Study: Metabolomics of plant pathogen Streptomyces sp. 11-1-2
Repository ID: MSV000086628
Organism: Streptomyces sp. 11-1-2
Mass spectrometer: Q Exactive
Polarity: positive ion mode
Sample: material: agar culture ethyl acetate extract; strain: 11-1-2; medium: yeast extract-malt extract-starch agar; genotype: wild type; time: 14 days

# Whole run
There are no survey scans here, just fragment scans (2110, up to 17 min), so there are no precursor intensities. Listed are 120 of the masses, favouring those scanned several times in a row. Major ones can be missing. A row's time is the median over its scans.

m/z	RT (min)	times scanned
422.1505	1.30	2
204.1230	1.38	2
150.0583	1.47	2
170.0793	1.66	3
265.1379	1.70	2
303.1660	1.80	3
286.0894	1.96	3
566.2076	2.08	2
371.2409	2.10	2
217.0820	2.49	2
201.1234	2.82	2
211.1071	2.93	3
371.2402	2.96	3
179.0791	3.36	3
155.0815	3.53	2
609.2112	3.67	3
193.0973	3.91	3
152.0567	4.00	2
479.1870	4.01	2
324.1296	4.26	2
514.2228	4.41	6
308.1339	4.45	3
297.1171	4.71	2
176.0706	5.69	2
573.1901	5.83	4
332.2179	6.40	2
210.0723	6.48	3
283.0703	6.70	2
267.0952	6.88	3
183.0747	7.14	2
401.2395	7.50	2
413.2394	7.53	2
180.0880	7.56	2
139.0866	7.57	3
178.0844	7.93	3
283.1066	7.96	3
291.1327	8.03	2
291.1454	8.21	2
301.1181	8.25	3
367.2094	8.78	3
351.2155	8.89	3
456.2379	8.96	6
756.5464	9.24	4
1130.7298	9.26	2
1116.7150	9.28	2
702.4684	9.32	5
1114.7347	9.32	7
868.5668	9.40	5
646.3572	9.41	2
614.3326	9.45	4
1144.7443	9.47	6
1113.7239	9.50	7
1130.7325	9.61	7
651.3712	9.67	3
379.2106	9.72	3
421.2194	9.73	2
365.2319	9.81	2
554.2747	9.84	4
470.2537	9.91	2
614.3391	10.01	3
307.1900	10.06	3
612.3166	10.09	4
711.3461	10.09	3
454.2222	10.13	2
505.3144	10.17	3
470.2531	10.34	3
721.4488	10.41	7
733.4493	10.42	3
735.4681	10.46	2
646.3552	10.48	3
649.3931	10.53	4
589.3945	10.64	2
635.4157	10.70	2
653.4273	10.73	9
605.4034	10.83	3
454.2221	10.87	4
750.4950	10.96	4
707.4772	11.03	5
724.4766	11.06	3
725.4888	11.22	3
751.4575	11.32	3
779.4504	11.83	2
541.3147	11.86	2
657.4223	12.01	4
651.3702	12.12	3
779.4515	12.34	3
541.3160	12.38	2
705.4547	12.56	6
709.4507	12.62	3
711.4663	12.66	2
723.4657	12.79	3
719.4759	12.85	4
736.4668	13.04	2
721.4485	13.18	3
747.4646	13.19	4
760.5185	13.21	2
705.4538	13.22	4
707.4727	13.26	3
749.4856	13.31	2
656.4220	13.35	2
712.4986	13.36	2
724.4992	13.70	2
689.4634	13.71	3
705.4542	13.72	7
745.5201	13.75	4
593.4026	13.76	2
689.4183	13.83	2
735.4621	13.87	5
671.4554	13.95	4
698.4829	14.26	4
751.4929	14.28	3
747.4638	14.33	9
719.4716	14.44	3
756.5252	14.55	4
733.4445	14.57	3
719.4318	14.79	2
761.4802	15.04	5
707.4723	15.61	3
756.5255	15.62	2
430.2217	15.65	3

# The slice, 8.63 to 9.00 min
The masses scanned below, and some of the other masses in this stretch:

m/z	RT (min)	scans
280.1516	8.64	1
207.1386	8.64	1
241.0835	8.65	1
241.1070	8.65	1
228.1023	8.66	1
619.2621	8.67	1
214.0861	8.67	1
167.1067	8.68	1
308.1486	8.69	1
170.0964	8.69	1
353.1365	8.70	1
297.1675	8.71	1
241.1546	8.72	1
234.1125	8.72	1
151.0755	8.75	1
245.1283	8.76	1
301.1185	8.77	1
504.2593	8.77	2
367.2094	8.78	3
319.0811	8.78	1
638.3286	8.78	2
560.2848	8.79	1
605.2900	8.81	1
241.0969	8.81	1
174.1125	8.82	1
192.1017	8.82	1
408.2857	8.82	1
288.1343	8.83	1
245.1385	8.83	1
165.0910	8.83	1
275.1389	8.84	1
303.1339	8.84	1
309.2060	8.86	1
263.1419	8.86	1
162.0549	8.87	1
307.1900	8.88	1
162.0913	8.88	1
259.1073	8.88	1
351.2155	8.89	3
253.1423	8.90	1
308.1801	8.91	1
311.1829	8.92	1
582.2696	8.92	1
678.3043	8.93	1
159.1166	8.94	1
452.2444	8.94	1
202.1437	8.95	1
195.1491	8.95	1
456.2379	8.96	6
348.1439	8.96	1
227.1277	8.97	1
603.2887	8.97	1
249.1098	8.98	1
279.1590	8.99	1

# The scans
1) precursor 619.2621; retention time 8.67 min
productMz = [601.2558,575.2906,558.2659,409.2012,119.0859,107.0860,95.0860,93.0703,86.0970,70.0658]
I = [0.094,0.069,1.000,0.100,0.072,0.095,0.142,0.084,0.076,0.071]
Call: Low-mass fragments fit 119.0859 C9H11+, 107.0860 C8H11+, 95.0860 C7H11+, 93.0703 C7H9+, 86.0970 C5H12N+. No formula scored well. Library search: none.

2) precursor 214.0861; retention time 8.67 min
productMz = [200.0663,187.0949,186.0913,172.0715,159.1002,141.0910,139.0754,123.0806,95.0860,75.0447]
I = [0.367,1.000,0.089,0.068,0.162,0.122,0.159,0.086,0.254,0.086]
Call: Best ion formula, uncertain: C13H12NO2+. This spectrum alone may not be enough to confirm it. Some main peaks are unassigned, so the spectrum may be mixed.

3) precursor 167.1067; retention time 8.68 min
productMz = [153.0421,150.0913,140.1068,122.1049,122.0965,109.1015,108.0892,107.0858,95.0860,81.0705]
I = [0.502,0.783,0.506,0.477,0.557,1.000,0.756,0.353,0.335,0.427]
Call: Mass differences fit C2H4O2 to 107.0858. Low-mass fragments fit 122.0965 C8H12N+, 109.1015 C8H13+, 107.0858 C8H11+, 95.0860 C7H11+, 81.0705 C6H9+. No formula scored well. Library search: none.

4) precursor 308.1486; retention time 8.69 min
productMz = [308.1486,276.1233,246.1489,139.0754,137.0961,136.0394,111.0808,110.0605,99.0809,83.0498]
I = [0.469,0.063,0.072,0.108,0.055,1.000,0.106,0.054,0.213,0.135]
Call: Best ion formula, uncertain: C16H22NO5+.
Annotated peaks: 308.1486 C16H22NO5+ precursor | 276.1233 C15H18NO4+ (CH4O lost) | 246.1489 C15H20NO2+ (CH2O3 lost) | 139.0754 C8H11O2+ | 137.0961 C9H13O+ | 136.0394 C7H6NO2+ | 111.0808 C7H11O+ | 110.0605 C6H8NO+ | 99.0809 C6H11O+ | 83.0498 C5H7O+

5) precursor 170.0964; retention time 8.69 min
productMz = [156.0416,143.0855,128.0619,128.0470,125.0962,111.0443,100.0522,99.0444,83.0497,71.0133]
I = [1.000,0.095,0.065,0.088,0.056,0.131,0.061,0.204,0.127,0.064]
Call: Low-mass fragments fit 143.0855 C11H11+. No formula scored well. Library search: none.

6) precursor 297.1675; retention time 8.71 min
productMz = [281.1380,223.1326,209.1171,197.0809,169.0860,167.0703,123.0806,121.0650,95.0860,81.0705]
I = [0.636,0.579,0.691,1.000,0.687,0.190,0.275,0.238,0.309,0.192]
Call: Best ion formula, uncertain: C14H26NaO5+. This spectrum alone may not be enough to confirm it.
Annotated peaks: 223.1326 C13H19O3+ | 209.1171 C12H17O3+ | 169.0860 C9H13O3+ | 123.0806 C8H11O+ | 121.0650 C8H9O+ | 95.0860 C7H11+ | 81.0705 C6H9+

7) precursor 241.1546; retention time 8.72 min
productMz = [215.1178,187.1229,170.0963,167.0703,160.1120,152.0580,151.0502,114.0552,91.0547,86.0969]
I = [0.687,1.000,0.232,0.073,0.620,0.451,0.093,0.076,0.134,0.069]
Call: Best ion formula, uncertain: C12H21N2O3+.
Annotated peaks: 187.1229 C12H15N2+ (3 H2O lost) | 170.0963 C12H12N+ | 167.0703 C9H11O3+ (C3H10N2 lost) | 160.1120 C11H14N+ | 152.0580 C7H8N2O2+• | 114.0552 C5H8NO2+ | 91.0547 C7H7+ | 86.0969 C5H12N+

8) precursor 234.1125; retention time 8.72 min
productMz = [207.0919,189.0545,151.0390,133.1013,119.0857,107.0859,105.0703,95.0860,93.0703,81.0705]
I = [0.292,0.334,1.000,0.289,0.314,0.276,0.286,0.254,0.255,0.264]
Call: Best ion formula, uncertain: C13H16NO3+. Another ion of the same compound would help confirm this.
Annotated peaks: 189.0545 C11H9O3+ (C2H7N lost) | 151.0390 C8H7O3+ (C5H9N lost) | 133.1013 C10H13+ | 119.0857 C9H11+ | 107.0859 C8H11+ | 105.0703 C8H9+ | 95.0860 C7H11+ | 93.0703 C7H9+ | 81.0705 C6H9+

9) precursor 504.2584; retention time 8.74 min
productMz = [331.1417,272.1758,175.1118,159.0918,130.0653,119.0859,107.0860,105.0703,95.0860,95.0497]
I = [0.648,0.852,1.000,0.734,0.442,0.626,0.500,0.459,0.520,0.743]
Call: Likely formula C27H37NO8 ([M+H]+, ion C27H38NO8+). This scan alone may not settle the call.
Possible structures for C27H37NO8 [M+H]+ (probability): COC1CCC=C(C)C(=O)NC2=CC(=O)C(O)=C(C2=O)C2OC(C(C)C=C(C)C1O)C(OC)CC2C 0.21 | not listed 0.79
Annotated peaks: 331.1417 C18H21NO5+• | 175.1118 C12H15O+ | 130.0653 C9H8N+ | 119.0859 C9H11+ | 107.0860 C8H11+ | 105.0703 C8H9+ | 95.0860 C7H11+ | 95.0497 C6H7O+

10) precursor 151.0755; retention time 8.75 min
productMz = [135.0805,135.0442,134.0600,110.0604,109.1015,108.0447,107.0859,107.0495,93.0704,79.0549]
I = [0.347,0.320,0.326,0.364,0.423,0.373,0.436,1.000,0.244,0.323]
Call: Mass differences fit CO2 to 107.0859. Low-mass fragments fit 135.0805 C9H11O+, 110.0604 C6H8NO+, 108.0447 C6H6NO+, 107.0859 C8H11+, 107.0495 C7H7O+, 93.0704 C7H9+. No formula scored well. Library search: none.

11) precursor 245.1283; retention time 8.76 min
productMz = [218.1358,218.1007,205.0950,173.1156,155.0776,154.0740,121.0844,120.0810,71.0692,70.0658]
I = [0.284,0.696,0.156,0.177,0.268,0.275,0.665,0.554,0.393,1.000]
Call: Likely cyclo(L-Phe-D-Pro), O=C1NC(Cc2ccccc2)C(=O)N2CCCC12 or a close isomer (C14H16N2O2, [M+H]+). Some main peaks are unassigned, so the spectrum may be mixed.

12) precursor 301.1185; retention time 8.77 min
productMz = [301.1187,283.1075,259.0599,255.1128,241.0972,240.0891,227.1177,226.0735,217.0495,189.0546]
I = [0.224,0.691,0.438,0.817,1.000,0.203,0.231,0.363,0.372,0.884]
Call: Best ion formula, uncertain: C16H17N2O4+.
Annotated peaks: 301.1187 C16H17N2O4+ precursor | 283.1075 C16H15N2O3+ (H2O lost) | 255.1128 C15H15N2O2+ (CH2O2 lost) | 241.0972 C14H13N2O2+ (C2H4O2 lost) | 240.0891 C14H12N2O2+• | 227.1177 C14H15N2O+ (C2H2O3 lost) | 226.0735 C13H10N2O2+• | 217.0495 C12H9O4+ (C4H8N2 lost) | 189.0546 C11H9O3+

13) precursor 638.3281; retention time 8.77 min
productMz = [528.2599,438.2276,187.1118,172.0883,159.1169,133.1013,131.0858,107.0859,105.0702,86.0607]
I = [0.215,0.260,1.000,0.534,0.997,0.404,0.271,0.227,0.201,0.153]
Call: Low-mass fragments fit 159.1169 C12H15+, 133.1013 C10H13+, 131.0858 C10H11+, 107.0859 C8H11+, 105.0702 C8H9+. No formula scored well. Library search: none.

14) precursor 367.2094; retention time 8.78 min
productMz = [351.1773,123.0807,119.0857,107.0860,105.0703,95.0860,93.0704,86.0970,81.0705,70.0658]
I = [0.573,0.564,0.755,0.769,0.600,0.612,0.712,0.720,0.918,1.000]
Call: Low-mass fragments fit 123.0807 C8H11O+, 119.0857 C9H11+, 107.0860 C8H11+, 105.0703 C8H9+, 95.0860 C7H11+, 93.0704 C7H9+, 86.0970 C5H12N+, 81.0705 C6H9+. No formula scored well. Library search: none.

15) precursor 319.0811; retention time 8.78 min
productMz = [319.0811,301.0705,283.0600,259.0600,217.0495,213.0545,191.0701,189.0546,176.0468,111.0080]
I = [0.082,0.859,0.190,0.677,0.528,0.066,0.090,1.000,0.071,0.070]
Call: Likely Octoketide 4b, Cc1cc(O)cc2c1C(=O)CC(O)(Cc1cc(=O)cc(O)o1)O2 (C16H14O7, [M+H]+).
Possible structures for C16H14O7 [M+H]+ (probability): Octoketide 4b, Cc1cc(O)cc2c1C(=O)CC(O)(Cc1cc(=O)cc(O)o1)O2 0.72 | CC1(O)CC(=O)c2c(Cc3cc(O)cc(=O)o3)cc(O)cc2O1 0.04 | not listed 0.24
Annotated peaks: 319.0811 C16H15O7+ precursor | 301.0705 C16H13O6+ (H2O lost) | 283.0600 C16H11O5+ (2 H2O lost) | 259.0600 C14H11O5+ (C2H4O2 lost) | 217.0495 C12H9O4+ | 213.0545 C13H9O3+ | 191.0701 C11H11O3+ | 189.0546 C11H9O3+ | 111.0080 C5H3O3+ from *c1cc(=O)cc(O)o1

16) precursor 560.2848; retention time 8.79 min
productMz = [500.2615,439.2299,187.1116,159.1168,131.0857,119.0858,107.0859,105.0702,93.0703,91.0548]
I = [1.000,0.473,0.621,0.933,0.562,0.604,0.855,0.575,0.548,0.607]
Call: Low-mass fragments fit 159.1168 C12H15+, 131.0857 C10H11+, 119.0858 C9H11+, 107.0859 C8H11+, 105.0702 C8H9+, 93.0703 C7H9+, 91.0548 C7H7+. No formula scored well. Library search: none.

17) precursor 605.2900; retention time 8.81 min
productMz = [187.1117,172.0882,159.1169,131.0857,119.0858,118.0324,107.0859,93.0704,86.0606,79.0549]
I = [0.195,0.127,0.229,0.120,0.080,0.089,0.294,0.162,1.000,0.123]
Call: Low-mass fragments fit 159.1169 C12H15+, 131.0857 C10H11+, 119.0858 C9H11+, 107.0859 C8H11+, 93.0704 C7H9+, 86.0606 C4H8NO+. Tentative formulas, best first: C31H45N2O8S+ 0.10. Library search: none.

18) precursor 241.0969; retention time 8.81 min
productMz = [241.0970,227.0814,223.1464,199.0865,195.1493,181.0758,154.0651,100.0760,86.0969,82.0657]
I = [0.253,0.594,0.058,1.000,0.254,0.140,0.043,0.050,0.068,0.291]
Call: Likely formula C14H12N2O2 ([M+H]+, ion C14H13N2O2+).
Possible structures for C14H12N2O2 [M+H]+ (probability): COC(=O)c1cc2c([nH]c3ccccc32)c(C)n1 0.16 | not listed 0.84
Annotated peaks: 241.0970 C14H13N2O2+ precursor | 227.0814 C13H11N2O2+ (CH2 lost) | 199.0865 C12H11N2O+ (C2H2O lost) | 181.0758 C12H9N2+ (C2H4O2 lost) | 154.0651 C11H8N+ (C3H5NO2 lost) | 82.0657 C5H8N+

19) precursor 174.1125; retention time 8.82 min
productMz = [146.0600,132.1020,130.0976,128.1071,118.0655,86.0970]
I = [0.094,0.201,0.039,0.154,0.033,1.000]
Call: Tentatively N-acetyl-l-leucine, CC(=O)NC(CC(C)C)C(=O)O or a related isomer (C8H15NO3, [M+H]+).
Annotated peaks: 132.1020 C6H14NO2+ (C2H2O lost) | 128.1071 C7H14NO+ (CH2O2 lost) | 86.0970 C5H12N+ (C3H4O3 lost)

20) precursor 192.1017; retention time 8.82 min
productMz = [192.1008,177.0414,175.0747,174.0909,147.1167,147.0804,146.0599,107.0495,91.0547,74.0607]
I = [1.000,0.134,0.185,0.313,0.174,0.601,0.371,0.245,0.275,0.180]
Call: Ion formula C11H14NO2+; adduct and structure open.
Annotated peaks: 192.1008 C11H14NO2+ precursor | 175.0747 C11H11O2+ (NH3 lost) | 174.0909 C11H12NO+ (H2O lost) | 147.0804 C10H11O+ (CH3NO lost) | 146.0599 C9H8NO+ (C2H6O lost) | 107.0495 C7H7O+ (C4H7NO lost) | 91.0547 C7H7+ | 74.0607 C3H8NO+

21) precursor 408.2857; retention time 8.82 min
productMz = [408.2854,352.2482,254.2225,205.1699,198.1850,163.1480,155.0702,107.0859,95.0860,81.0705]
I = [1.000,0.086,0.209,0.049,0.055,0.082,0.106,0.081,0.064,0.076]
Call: Likely formula C22H37N3O4 ([M+H]+, ion C22H38N3O4+).
Annotated peaks: 408.2854 C22H38N3O4+ precursor | 352.2482 C20H34NO4+ (C2H4N2 lost) | 254.2225 C14H28N3O+ | 205.1699 C13H21N2+ | 198.1850 C12H24NO+ | 163.1480 C12H19+ | 155.0702 C8H11O3+ | 107.0859 C8H11+ | 95.0860 C7H11+ | 81.0705 C6H9+

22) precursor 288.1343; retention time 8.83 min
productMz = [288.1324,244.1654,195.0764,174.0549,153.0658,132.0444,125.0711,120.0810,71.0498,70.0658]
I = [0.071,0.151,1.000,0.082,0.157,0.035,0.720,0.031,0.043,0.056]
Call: Ion formula C15H18N3O3+; adduct and structure open.
Annotated peaks: 288.1324 C15H18N3O3+ precursor | 195.0764 C9H11N2O3+ (C6H7N lost) | 174.0549 C10H8NO2+ | 153.0658 C7H9N2O2+ | 125.0711 C6H9N2O+ | 71.0498 C4H7O+ | 70.0658 C4H8N+

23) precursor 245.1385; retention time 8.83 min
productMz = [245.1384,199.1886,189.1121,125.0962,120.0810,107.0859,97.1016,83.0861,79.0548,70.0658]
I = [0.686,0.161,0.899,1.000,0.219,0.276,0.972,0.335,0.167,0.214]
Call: Mass differences fit C6H10O5 to 83.0861. Low-mass fragments fit 125.0962 C8H13O+, 120.0810 C8H10N+, 107.0859 C8H11+, 97.1016 C7H13+, 83.0861 C6H11+. No formula scored well. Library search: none.

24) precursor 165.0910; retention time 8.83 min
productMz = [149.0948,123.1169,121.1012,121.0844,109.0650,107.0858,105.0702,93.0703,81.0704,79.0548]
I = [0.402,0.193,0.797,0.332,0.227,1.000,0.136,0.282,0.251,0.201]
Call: Ion formula C10H13O2+; adduct and structure open.
Possible structures for C10H12O2 [M+H]+ (probability): Eugenol, C=CCc1ccc(O)c(OC)c1 0.07 | 1-phenylethyl acetate, CC(=O)OC(C)c1ccccc1 0.05 | Benzyl propionate, CCC(=O)OCc1ccccc1 0.03 | not listed 0.85
Annotated peaks: 121.1012 C9H13+ (CO2 lost) | 109.0650 C7H9O+ (C3H4O lost) | 107.0858 C8H11+ (C2H2O2 lost) | 105.0702 C8H9+ (C2H4O2 lost) | 93.0703 C7H9+ (C3H4O2 lost) | 81.0704 C6H9+ (C4H4O2 lost) | 79.0548 C6H7+ (C4H6O2 lost)

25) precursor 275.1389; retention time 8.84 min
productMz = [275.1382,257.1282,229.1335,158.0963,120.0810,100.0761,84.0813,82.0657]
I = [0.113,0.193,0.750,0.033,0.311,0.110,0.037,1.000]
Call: Likely formula C15H18N2O3 ([M+H]+, ion C15H19N2O3+).
Annotated peaks: 275.1382 C15H19N2O3+ precursor | 257.1282 C15H17N2O2+ (H2O lost) | 229.1335 C14H17N2O+ (CH2O2 lost) | 120.0810 C8H10N+ | 100.0761 C5H10NO+ | 82.0657 C5H8N+

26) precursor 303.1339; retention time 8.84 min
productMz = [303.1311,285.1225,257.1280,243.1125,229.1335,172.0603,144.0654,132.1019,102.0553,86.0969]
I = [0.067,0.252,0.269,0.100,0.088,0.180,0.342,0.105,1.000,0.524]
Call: Likely formula C16H18N2O4 ([M+H]+, ion C16H19N2O4+).
Annotated peaks: 303.1311 C16H19N2O4+ precursor | 257.1280 C15H17N2O2+ (CH2O2 lost) | 243.1125 C14H15N2O2+ (C2H4O2 lost) | 229.1335 C14H17N2O+ (C2H2O3 lost) | 172.0603 C7H10NO4+ | 144.0654 C6H10NO3+ | 132.1019 C6H14NO2+ | 102.0553 C4H8NO2+ | 86.0969 C5H12N+

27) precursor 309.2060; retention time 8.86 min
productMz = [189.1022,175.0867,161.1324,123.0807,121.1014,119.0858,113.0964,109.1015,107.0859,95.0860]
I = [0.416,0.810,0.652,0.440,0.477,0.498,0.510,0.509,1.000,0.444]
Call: Ion formula C18H29O4+; adduct and structure open.
Annotated peaks: 161.1324 C12H17+ | 123.0807 C8H11O+ | 121.1014 C9H13+ | 119.0858 C9H11+ | 113.0964 C7H13O+ | 109.1015 C8H13+ | 107.0859 C8H11+ | 95.0860 C7H11+

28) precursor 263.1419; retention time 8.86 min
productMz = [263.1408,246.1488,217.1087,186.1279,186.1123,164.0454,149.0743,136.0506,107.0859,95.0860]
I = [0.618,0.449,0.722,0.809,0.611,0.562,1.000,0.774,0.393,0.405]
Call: Low-mass fragments fit 107.0859 C8H11+, 95.0860 C7H11+. No formula scored well. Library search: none.

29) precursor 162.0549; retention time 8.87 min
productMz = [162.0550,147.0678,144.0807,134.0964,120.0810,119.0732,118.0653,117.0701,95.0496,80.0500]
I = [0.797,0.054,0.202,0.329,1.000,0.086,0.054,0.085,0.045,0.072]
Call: Ion formula C9H8NO2+; adduct and structure open.

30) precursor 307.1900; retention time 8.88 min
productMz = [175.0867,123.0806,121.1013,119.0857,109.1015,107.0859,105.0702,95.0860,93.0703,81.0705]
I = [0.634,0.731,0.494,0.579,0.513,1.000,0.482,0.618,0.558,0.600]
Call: Ion formula C18H27O4+; adduct and structure open.
Annotated peaks: 123.0806 C8H11O+ | 121.1013 C9H13+ | 119.0857 C9H11+ | 109.1015 C8H13+ | 107.0859 C8H11+ | 105.0702 C8H9+ | 95.0860 C7H11+ | 93.0703 C7H9+ | 81.0705 C6H9+

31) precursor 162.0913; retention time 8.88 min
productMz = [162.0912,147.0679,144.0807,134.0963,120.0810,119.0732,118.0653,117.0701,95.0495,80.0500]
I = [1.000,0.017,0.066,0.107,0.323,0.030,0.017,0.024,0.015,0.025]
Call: Ion formula C10H12NO+; adduct and structure open.
Annotated peaks: 162.0912 C10H12NO+ precursor | 144.0807 C10H10N+ (H2O lost) | 134.0963 C9H12N+ (CO lost) | 120.0810 C8H10N+ (C2H2O lost) | 118.0653 C8H8N+ (C2H4O lost) | 117.0701 C9H9+ (CH3NO lost) | 95.0495 C6H7O+ (C4H5N lost) | 80.0500 C5H6N+ (C5H6O lost)

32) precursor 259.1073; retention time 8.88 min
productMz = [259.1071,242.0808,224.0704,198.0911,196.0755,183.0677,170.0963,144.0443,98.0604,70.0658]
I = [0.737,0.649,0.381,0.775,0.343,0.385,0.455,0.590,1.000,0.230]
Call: Likely formula C14H14N2O3 ([M+H]+, ion C14H15N2O3+).
Annotated peaks: 259.1071 C14H15N2O3+ precursor | 242.0808 C14H12NO3+ (NH3 lost) | 224.0704 C14H10NO2+ (H2O + NH3 lost) | 198.0911 C13H12NO+ (CH3NO2 lost) | 196.0755 C13H10NO+ (CH5NO2 lost) | 183.0677 C12H9NO+• | 170.0963 C12H12N+ (C2H3NO3 lost) | 144.0443 C9H6NO+ | 98.0604 C5H8NO+ | 70.0658 C4H8N+

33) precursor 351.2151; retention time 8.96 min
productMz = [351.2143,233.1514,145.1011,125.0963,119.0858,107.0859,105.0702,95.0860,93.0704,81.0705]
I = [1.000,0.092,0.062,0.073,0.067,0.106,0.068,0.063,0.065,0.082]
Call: Low-mass fragments fit 145.1011 C11H13+, 125.0963 C8H13O+, 119.0858 C9H11+, 107.0859 C8H11+, 105.0702 C8H9+, 95.0860 C7H11+, 93.0704 C7H9+, 81.0705 C6H9+. No formula scored well. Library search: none.

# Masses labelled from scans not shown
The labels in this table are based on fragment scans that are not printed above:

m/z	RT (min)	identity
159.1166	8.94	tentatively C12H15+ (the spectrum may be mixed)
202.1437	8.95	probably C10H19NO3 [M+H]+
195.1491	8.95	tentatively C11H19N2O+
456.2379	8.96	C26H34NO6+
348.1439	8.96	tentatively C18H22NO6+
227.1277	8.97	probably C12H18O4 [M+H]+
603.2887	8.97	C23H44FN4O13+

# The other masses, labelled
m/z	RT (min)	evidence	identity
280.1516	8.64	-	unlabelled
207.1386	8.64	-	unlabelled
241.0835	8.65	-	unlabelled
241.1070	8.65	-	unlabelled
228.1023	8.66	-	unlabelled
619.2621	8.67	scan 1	unlabelled
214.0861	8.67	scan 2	tentatively C13H12NO2+ (the spectrum may be mixed)
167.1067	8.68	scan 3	unlabelled
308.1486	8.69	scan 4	tentatively C16H22NO5+
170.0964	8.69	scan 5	unlabelled
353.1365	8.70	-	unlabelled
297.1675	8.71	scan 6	tentatively C14H26NaO5+
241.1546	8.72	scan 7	tentatively C12H21N2O3+
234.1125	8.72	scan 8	tentatively C13H16NO3+
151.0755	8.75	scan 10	unlabelled
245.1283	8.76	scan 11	likely cyclo(L-Phe-D-Pro) or an isomer, C14H16N2O2 [M+H]+ (the spectrum may be mixed)
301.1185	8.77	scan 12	tentatively C16H17N2O4+
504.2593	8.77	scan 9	probably C27H37NO8 [M+H]+
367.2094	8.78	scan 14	unlabelled
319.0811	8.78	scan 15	likely Octoketide 4b, C16H14O7 [M+H]+
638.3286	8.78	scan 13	unlabelled
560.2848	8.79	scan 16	unlabelled
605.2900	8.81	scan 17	unlabelled
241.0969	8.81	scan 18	probably C14H12N2O2 [M+H]+
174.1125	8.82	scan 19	tentatively N-acetyl-l-leucine or an isomer, C8H15NO3 [M+H]+
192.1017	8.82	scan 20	C11H14NO2+
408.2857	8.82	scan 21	probably C22H37N3O4 [M+H]+
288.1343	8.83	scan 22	C15H18N3O3+
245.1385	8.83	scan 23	unlabelled
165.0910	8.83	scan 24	C10H13O2+
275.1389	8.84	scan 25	probably C15H18N2O3 [M+H]+
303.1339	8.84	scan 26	probably C16H18N2O4 [M+H]+
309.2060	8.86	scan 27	C18H29O4+
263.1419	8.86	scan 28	unlabelled
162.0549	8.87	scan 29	probably C9H8NO2+
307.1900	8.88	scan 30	C18H27O4+
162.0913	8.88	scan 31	C10H12NO+
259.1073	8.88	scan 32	probably C14H14N2O3 [M+H]+
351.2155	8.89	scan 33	unlabelled
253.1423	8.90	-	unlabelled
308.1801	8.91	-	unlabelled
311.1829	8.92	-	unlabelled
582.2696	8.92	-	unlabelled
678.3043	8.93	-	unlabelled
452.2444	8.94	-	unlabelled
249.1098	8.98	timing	probably [M+Na]+ of the molecule that gives 227.1277 (C12H18O4)
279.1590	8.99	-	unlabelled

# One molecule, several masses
- At 8.97 min, 2 masses probably come from one molecule, C12H18O4: 227.1277 [M+H]+ and 249.1098 [M+Na]+.